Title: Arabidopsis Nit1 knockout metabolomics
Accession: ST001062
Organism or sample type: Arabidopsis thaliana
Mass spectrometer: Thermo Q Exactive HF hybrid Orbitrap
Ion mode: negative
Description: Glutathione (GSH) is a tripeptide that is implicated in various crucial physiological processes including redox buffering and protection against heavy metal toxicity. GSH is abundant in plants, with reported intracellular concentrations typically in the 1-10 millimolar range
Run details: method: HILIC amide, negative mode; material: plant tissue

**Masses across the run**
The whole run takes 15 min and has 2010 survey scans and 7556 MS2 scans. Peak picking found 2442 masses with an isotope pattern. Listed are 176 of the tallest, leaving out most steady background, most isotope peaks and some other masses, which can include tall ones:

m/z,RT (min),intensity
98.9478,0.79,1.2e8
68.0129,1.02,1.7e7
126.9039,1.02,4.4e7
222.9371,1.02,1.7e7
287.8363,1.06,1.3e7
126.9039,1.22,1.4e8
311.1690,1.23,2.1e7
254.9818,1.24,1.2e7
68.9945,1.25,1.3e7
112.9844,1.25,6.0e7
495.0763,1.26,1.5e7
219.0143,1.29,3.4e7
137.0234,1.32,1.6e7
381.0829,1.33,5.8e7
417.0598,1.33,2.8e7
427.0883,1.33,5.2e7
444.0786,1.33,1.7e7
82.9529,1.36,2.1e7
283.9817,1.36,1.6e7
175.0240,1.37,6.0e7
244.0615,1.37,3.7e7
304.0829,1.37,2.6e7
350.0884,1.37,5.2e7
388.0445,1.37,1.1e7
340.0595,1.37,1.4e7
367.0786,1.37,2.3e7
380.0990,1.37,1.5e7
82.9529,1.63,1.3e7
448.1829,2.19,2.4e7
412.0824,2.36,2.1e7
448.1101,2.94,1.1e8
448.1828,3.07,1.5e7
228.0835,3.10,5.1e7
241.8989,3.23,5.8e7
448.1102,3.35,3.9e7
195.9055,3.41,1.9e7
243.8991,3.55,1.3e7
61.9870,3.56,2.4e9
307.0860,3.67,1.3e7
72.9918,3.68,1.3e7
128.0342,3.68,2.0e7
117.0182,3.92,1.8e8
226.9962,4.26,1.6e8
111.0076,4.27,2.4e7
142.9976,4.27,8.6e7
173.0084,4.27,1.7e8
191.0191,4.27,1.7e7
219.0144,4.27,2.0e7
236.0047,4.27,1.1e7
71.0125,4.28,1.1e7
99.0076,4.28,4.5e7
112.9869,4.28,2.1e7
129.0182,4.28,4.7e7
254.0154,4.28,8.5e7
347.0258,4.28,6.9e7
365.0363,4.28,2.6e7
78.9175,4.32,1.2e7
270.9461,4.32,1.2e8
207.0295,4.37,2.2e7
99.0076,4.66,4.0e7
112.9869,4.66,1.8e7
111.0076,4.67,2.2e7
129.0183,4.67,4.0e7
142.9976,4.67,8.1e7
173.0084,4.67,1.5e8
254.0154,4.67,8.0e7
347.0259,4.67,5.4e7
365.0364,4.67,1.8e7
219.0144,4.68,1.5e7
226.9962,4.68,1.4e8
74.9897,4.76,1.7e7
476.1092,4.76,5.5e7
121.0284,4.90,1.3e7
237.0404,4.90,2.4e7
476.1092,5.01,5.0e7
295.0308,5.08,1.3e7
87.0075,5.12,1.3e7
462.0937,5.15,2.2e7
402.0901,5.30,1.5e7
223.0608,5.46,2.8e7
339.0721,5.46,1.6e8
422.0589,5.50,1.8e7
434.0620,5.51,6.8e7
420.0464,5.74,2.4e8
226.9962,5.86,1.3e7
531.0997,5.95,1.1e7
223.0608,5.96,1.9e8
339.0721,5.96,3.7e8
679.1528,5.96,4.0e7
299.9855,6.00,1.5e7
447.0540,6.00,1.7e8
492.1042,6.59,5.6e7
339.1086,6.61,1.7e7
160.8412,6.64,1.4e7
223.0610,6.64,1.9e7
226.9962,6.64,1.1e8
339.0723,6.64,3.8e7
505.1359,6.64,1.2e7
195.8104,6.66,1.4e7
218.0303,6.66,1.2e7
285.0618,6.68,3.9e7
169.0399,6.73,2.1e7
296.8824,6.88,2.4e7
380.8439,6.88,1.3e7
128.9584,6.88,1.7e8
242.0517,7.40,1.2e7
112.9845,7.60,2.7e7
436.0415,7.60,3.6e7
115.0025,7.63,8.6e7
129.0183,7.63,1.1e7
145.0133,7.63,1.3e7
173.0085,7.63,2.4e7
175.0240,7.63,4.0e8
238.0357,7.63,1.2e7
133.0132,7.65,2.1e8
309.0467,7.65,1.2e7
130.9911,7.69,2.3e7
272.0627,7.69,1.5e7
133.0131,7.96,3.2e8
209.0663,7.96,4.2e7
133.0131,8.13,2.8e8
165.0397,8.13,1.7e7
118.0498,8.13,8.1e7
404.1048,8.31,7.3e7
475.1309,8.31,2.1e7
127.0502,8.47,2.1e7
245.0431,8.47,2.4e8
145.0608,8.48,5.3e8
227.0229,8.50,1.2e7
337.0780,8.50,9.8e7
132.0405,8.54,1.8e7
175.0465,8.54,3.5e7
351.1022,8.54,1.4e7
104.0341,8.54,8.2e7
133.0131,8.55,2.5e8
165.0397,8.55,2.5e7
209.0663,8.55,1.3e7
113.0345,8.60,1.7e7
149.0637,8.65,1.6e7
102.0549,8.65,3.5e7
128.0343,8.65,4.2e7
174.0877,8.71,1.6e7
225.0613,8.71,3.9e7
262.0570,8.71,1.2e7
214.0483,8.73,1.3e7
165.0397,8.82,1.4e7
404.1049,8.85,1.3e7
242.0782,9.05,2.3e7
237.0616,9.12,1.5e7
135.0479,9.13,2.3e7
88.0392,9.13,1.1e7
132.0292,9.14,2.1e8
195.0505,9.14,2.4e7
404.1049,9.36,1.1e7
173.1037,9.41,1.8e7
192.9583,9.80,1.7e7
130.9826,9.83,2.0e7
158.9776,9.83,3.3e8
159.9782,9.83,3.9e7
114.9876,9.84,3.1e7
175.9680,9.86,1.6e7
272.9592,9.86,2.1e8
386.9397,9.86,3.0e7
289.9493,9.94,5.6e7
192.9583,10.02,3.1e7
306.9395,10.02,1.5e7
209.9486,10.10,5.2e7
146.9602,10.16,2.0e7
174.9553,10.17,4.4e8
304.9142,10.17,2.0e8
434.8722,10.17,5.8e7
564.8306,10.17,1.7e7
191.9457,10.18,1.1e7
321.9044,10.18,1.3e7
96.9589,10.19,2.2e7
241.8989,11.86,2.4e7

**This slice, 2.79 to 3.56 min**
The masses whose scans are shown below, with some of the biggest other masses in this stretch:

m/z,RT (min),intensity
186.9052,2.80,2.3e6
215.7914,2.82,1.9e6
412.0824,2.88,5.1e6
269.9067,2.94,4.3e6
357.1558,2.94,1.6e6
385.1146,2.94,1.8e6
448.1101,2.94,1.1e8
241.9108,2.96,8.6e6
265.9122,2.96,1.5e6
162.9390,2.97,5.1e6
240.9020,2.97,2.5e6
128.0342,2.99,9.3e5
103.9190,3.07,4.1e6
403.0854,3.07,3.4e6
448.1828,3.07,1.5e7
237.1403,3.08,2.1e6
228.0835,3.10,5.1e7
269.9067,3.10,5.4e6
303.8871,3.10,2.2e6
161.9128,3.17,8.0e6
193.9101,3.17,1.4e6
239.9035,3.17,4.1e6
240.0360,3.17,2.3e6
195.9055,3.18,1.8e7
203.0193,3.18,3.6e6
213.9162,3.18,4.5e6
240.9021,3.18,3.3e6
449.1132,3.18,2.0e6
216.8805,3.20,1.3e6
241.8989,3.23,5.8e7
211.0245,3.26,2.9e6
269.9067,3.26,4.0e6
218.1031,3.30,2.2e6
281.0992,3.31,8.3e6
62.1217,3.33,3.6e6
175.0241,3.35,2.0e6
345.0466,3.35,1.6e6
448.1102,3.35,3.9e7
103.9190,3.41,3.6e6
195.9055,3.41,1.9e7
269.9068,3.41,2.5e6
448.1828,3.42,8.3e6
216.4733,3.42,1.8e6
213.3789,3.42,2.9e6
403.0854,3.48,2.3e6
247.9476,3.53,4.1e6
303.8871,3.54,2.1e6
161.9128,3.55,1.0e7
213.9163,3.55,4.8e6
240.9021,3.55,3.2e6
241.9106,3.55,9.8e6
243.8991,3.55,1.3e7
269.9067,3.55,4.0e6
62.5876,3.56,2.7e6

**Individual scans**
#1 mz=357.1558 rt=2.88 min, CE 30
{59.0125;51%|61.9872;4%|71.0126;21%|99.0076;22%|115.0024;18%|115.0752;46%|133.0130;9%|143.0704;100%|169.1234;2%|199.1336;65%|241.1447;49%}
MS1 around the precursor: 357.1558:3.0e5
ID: Best ion formula, uncertain: C17H25O8-. (p = 0.53).
Peaks: 59.0125 = C2H3O2- | 71.0126 = C3H3O2- | 99.0076 = C4H3O3- | 115.0024 = C4H3O4- | 115.0752 = C6H11O2- | 133.0130 = C4H5O5- | 143.0704 = C7H11O3- | 199.1336 = C11H19O3- | 241.1447 = C13H21O4-

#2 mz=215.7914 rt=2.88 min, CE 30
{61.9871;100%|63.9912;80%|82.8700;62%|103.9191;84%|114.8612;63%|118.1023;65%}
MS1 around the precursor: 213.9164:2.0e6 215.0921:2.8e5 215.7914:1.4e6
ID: Reads as inorganic or metal-containing ion. (p = 0.65)

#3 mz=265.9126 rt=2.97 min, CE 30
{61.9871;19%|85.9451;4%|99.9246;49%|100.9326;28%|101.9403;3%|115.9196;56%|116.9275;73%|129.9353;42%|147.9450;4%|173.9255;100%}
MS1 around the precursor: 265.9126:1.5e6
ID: Reads as inorganic or metal-containing ion. (p = 0.80)

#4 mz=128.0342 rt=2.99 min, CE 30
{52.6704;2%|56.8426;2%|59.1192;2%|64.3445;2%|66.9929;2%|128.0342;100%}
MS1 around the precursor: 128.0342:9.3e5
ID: Best ion formula, uncertain: C5H6NO3-. This scan alone may not settle the call.

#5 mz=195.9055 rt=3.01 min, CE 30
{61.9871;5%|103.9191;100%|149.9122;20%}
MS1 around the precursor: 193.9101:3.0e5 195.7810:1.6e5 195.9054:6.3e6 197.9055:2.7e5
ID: Reads as inorganic or metal-containing ion. (p = 0.80)

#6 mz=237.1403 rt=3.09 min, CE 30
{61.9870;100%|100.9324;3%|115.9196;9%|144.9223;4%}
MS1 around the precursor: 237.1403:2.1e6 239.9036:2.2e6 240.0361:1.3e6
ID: Reads as inorganic or metal-containing ion. (p = 0.80)

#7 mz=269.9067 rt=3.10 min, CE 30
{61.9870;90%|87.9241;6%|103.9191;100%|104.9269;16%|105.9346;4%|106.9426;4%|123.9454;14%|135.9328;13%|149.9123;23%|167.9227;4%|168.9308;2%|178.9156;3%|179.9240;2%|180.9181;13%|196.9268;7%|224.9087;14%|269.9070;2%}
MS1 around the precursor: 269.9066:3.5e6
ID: Reads as inorganic or metal-containing ion. (p = 0.80)

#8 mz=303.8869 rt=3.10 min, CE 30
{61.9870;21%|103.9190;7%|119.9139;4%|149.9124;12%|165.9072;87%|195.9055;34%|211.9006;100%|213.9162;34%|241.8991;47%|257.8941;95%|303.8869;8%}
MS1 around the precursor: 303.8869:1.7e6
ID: Reads as inorganic or metal-containing ion. (p = 0.80)

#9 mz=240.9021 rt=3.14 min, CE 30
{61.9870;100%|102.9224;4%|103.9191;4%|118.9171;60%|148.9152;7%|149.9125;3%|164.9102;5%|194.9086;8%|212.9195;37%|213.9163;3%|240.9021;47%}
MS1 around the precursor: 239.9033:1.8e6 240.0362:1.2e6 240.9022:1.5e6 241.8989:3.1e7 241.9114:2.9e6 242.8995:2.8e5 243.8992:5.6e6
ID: Reads as inorganic or metal-containing ion. (p = 0.80)

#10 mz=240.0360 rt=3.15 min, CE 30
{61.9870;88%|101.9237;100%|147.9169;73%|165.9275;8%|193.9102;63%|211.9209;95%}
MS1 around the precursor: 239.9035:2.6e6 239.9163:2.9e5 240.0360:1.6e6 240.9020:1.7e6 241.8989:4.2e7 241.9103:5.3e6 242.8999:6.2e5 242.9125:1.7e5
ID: Reads as inorganic or metal-containing ion. (p = 0.80) The spectrum may be mixed.

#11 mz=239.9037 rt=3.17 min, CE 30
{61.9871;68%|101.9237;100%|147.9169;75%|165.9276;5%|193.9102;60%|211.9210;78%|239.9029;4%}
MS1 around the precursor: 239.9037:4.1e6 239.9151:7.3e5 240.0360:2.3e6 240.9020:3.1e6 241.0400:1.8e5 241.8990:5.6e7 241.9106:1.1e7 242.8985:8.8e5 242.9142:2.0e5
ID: Reads as inorganic or metal-containing ion. (p = 0.80)

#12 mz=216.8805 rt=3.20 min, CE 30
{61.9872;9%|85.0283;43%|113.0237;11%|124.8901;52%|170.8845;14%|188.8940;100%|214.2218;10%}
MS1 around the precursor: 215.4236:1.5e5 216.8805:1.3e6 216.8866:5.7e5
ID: Reads as inorganic or metal-containing ion. (p = 0.65)

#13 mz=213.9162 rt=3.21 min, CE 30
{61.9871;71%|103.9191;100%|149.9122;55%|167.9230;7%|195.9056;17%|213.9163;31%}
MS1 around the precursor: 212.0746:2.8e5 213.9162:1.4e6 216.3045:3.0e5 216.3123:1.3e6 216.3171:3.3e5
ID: Reads as inorganic or metal-containing ion. (p = 0.80)

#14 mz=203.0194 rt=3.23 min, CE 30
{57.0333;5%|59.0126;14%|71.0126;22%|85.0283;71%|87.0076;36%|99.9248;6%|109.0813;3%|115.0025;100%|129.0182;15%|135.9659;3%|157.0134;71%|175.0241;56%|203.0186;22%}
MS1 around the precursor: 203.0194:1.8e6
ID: Composition C7H7O7-; not identified further. (p = 0.99).
Peaks: 57.0333 = C3H5O- | 59.0126 = C2H3O2- | 71.0126 = C3H3O2- | 85.0283 = C4H5O2- | 87.0076 = C3H3O3- | 115.0025 = C4H3O4- (loss of C3H4O3) | 129.0182 = C5H5O4- (loss of C2H2O3) | 157.0134 = C6H5O5- (loss of CH2O2) | 175.0241 = C6H7O6- (loss of CO) | 203.0186 = C7H7O7- precursor

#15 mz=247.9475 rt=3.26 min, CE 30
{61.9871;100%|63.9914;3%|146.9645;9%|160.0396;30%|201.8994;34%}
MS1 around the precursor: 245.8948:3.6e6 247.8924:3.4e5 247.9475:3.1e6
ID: Reads as inorganic or metal-containing ion. (p = 0.80)

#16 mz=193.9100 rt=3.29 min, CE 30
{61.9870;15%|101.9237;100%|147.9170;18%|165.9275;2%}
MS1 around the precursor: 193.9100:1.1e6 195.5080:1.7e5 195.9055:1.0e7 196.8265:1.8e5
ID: Reads as inorganic or metal-containing ion. (p = 0.80)

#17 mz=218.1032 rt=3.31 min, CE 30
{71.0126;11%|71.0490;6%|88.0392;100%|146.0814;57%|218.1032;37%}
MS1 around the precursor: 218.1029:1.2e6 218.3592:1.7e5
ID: C9H17NO5, seen as [M-H]-. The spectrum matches pantothenic acid, CC(C)(CO)C(O)C(=O)NCCC(=O)O (MSI level 2).
Peaks: 71.0126 = C3H3O2- | 71.0490 = C4H7O- (piece *C(C)(C)CO) | 88.0392 = C3H6NO2- | 146.0814 = C6H12NO3- (piece *NC(=O)C(O)C(C)(C)CO) | 218.1032 = C9H16NO5- precursor

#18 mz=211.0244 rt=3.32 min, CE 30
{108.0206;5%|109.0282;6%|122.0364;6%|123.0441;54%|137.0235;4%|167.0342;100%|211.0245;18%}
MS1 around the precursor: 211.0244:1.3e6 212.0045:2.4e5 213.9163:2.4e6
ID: Likely formula C9H8O6 ([M-H]-, ion C9H7O6-). (p = 0.98).
Peaks: 109.0282 = C6H5O2- | 123.0441 = C7H7O2- (loss of C2O4) | 137.0235 = C7H5O3- (loss of C2H2O3) | 167.0342 = C8H7O4- (loss of CO2) | 211.0245 = C9H7O6- precursor
Chance of each structure for C9H8O6 [M-H]-: 4-(carboxymethyl)-2,5-dihydroxybenzoic acid, O=C(O)Cc1cc(O)c(C(=O)O)cc1O, p=0.35 | O=C(O)C(C(=O)O)c1ccc(O)c(O)c1 (in silico), p=0.06 | 2-(carboxymethyl)-4,5-dihydroxybenzoic acid, O=C(O)Cc1cc(O)c(O)cc1C(=O)O, p=0.05 | something else, p=0.54

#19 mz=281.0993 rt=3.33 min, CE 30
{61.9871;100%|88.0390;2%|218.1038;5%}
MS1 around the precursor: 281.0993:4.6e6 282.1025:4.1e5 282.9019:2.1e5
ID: Comes out with scan 17, and the two masses fit one molecule, C9H17NO5, as [M-H]- there and [M+NO3]- here. So this ion is probably C9H17N2O8-.

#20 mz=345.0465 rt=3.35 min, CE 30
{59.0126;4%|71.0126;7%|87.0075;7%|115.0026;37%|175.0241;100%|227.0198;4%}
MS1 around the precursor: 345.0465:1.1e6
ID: Ranked ion formulas (unconfirmed): C13H13O11- 0.77. The first would be C13H14O11 as [M-H]-. Under C13H13O11-: fragment formulas: 227.0198 C9H7O7-, 175.0241 C6H7O6-, 115.0026 C4H3O4-, 87.0075 C3H3O3-, 71.0126 C3H3O2-.

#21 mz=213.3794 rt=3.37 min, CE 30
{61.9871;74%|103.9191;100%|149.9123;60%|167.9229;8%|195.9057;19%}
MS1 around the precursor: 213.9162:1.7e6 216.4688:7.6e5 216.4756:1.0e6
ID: Reads as inorganic or metal-containing ion. (p = 0.80)

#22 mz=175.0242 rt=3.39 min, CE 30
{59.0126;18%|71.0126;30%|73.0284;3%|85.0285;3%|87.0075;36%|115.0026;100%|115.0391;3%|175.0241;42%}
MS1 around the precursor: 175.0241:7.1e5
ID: Neutral formula C6H8O6 ([M-H]-); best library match Ascorbic acid, SMILES O=C1OC(C(O)CO)C(O)=C1O. The spectrum does not separate it from OCC(O)c1oc(O)c(O)c1O. (Dihydrofurans).
Peaks: 59.0126 = C2H3O2- | 71.0126 = C3H3O2- | 73.0284 = C3H5O2- | 85.0285 = C4H5O2- (loss of C2H2O4) | 87.0075 = C3H3O3- (loss of C3H4O3) | 115.0026 = C4H3O4- (loss of C2H4O2) | 175.0241 = C6H7O6- precursor

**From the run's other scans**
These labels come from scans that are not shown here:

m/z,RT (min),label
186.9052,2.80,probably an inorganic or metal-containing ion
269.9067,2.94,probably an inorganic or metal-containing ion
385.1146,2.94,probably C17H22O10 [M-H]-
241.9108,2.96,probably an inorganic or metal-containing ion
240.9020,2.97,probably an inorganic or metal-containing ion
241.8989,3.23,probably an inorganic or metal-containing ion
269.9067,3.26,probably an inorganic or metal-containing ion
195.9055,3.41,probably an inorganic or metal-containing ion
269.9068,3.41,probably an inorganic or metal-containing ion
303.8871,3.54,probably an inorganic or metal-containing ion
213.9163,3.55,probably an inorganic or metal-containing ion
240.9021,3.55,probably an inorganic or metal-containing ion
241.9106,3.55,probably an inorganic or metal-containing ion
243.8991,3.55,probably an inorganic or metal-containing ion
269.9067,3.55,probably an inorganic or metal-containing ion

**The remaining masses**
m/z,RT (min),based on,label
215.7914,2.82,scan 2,probably an inorganic or metal-containing ion
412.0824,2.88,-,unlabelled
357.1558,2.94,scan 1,tentatively C17H25O8-
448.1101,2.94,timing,probably [M+NO3]- of the molecule that gives 385.1146 (C17H22O10)
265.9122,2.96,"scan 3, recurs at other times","probably an inorganic or metal-containing ion (perhaps background, or a peak's tail)"
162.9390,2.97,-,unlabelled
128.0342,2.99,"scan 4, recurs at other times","tentatively C5H6NO3- (perhaps background, or a peak's tail)"
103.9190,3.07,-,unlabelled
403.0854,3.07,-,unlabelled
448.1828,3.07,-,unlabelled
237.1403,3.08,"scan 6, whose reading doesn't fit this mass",unlabelled
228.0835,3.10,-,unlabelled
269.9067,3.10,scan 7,probably an inorganic or metal-containing ion
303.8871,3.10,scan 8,probably an inorganic or metal-containing ion
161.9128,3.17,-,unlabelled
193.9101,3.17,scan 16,probably an inorganic or metal-containing ion
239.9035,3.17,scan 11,probably an inorganic or metal-containing ion
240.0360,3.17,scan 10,probably an inorganic or metal-containing ion
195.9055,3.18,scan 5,probably an inorganic or metal-containing ion
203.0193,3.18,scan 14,C7H7O7-
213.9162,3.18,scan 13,probably an inorganic or metal-containing ion
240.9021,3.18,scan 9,probably an inorganic or metal-containing ion
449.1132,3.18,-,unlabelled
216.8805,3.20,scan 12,probably an inorganic or metal-containing ion
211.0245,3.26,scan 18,probably C9H8O6 [M-H]-
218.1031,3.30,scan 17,"putatively pantothenic acid, C9H17NO5 [M-H]-"
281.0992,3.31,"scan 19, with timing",probably [M+NO3]- of the molecule that gives 218.1031 (putatively pantothenic acid)
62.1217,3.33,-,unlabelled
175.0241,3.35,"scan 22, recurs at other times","putatively Ascorbic acid or an isomer, C6H8O6 [M-H]- (perhaps background, or a peak's tail)"
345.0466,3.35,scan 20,unlabelled
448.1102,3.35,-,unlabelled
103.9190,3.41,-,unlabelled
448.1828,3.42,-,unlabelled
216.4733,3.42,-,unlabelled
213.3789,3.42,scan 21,probably an inorganic or metal-containing ion
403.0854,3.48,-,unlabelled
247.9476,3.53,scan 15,probably an inorganic or metal-containing ion
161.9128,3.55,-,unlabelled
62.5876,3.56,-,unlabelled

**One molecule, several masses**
- At 2.94 min, 2 masses probably come from one molecule, C17H22O10: 385.1146 [M-H]- and 448.1101 [M+NO3]-.
- At 3.30 min, 2 masses probably come from one molecule, putatively pantothenic acid (C9H17NO5): 218.1031 [M-H]- and 281.0992 [M+NO3]-.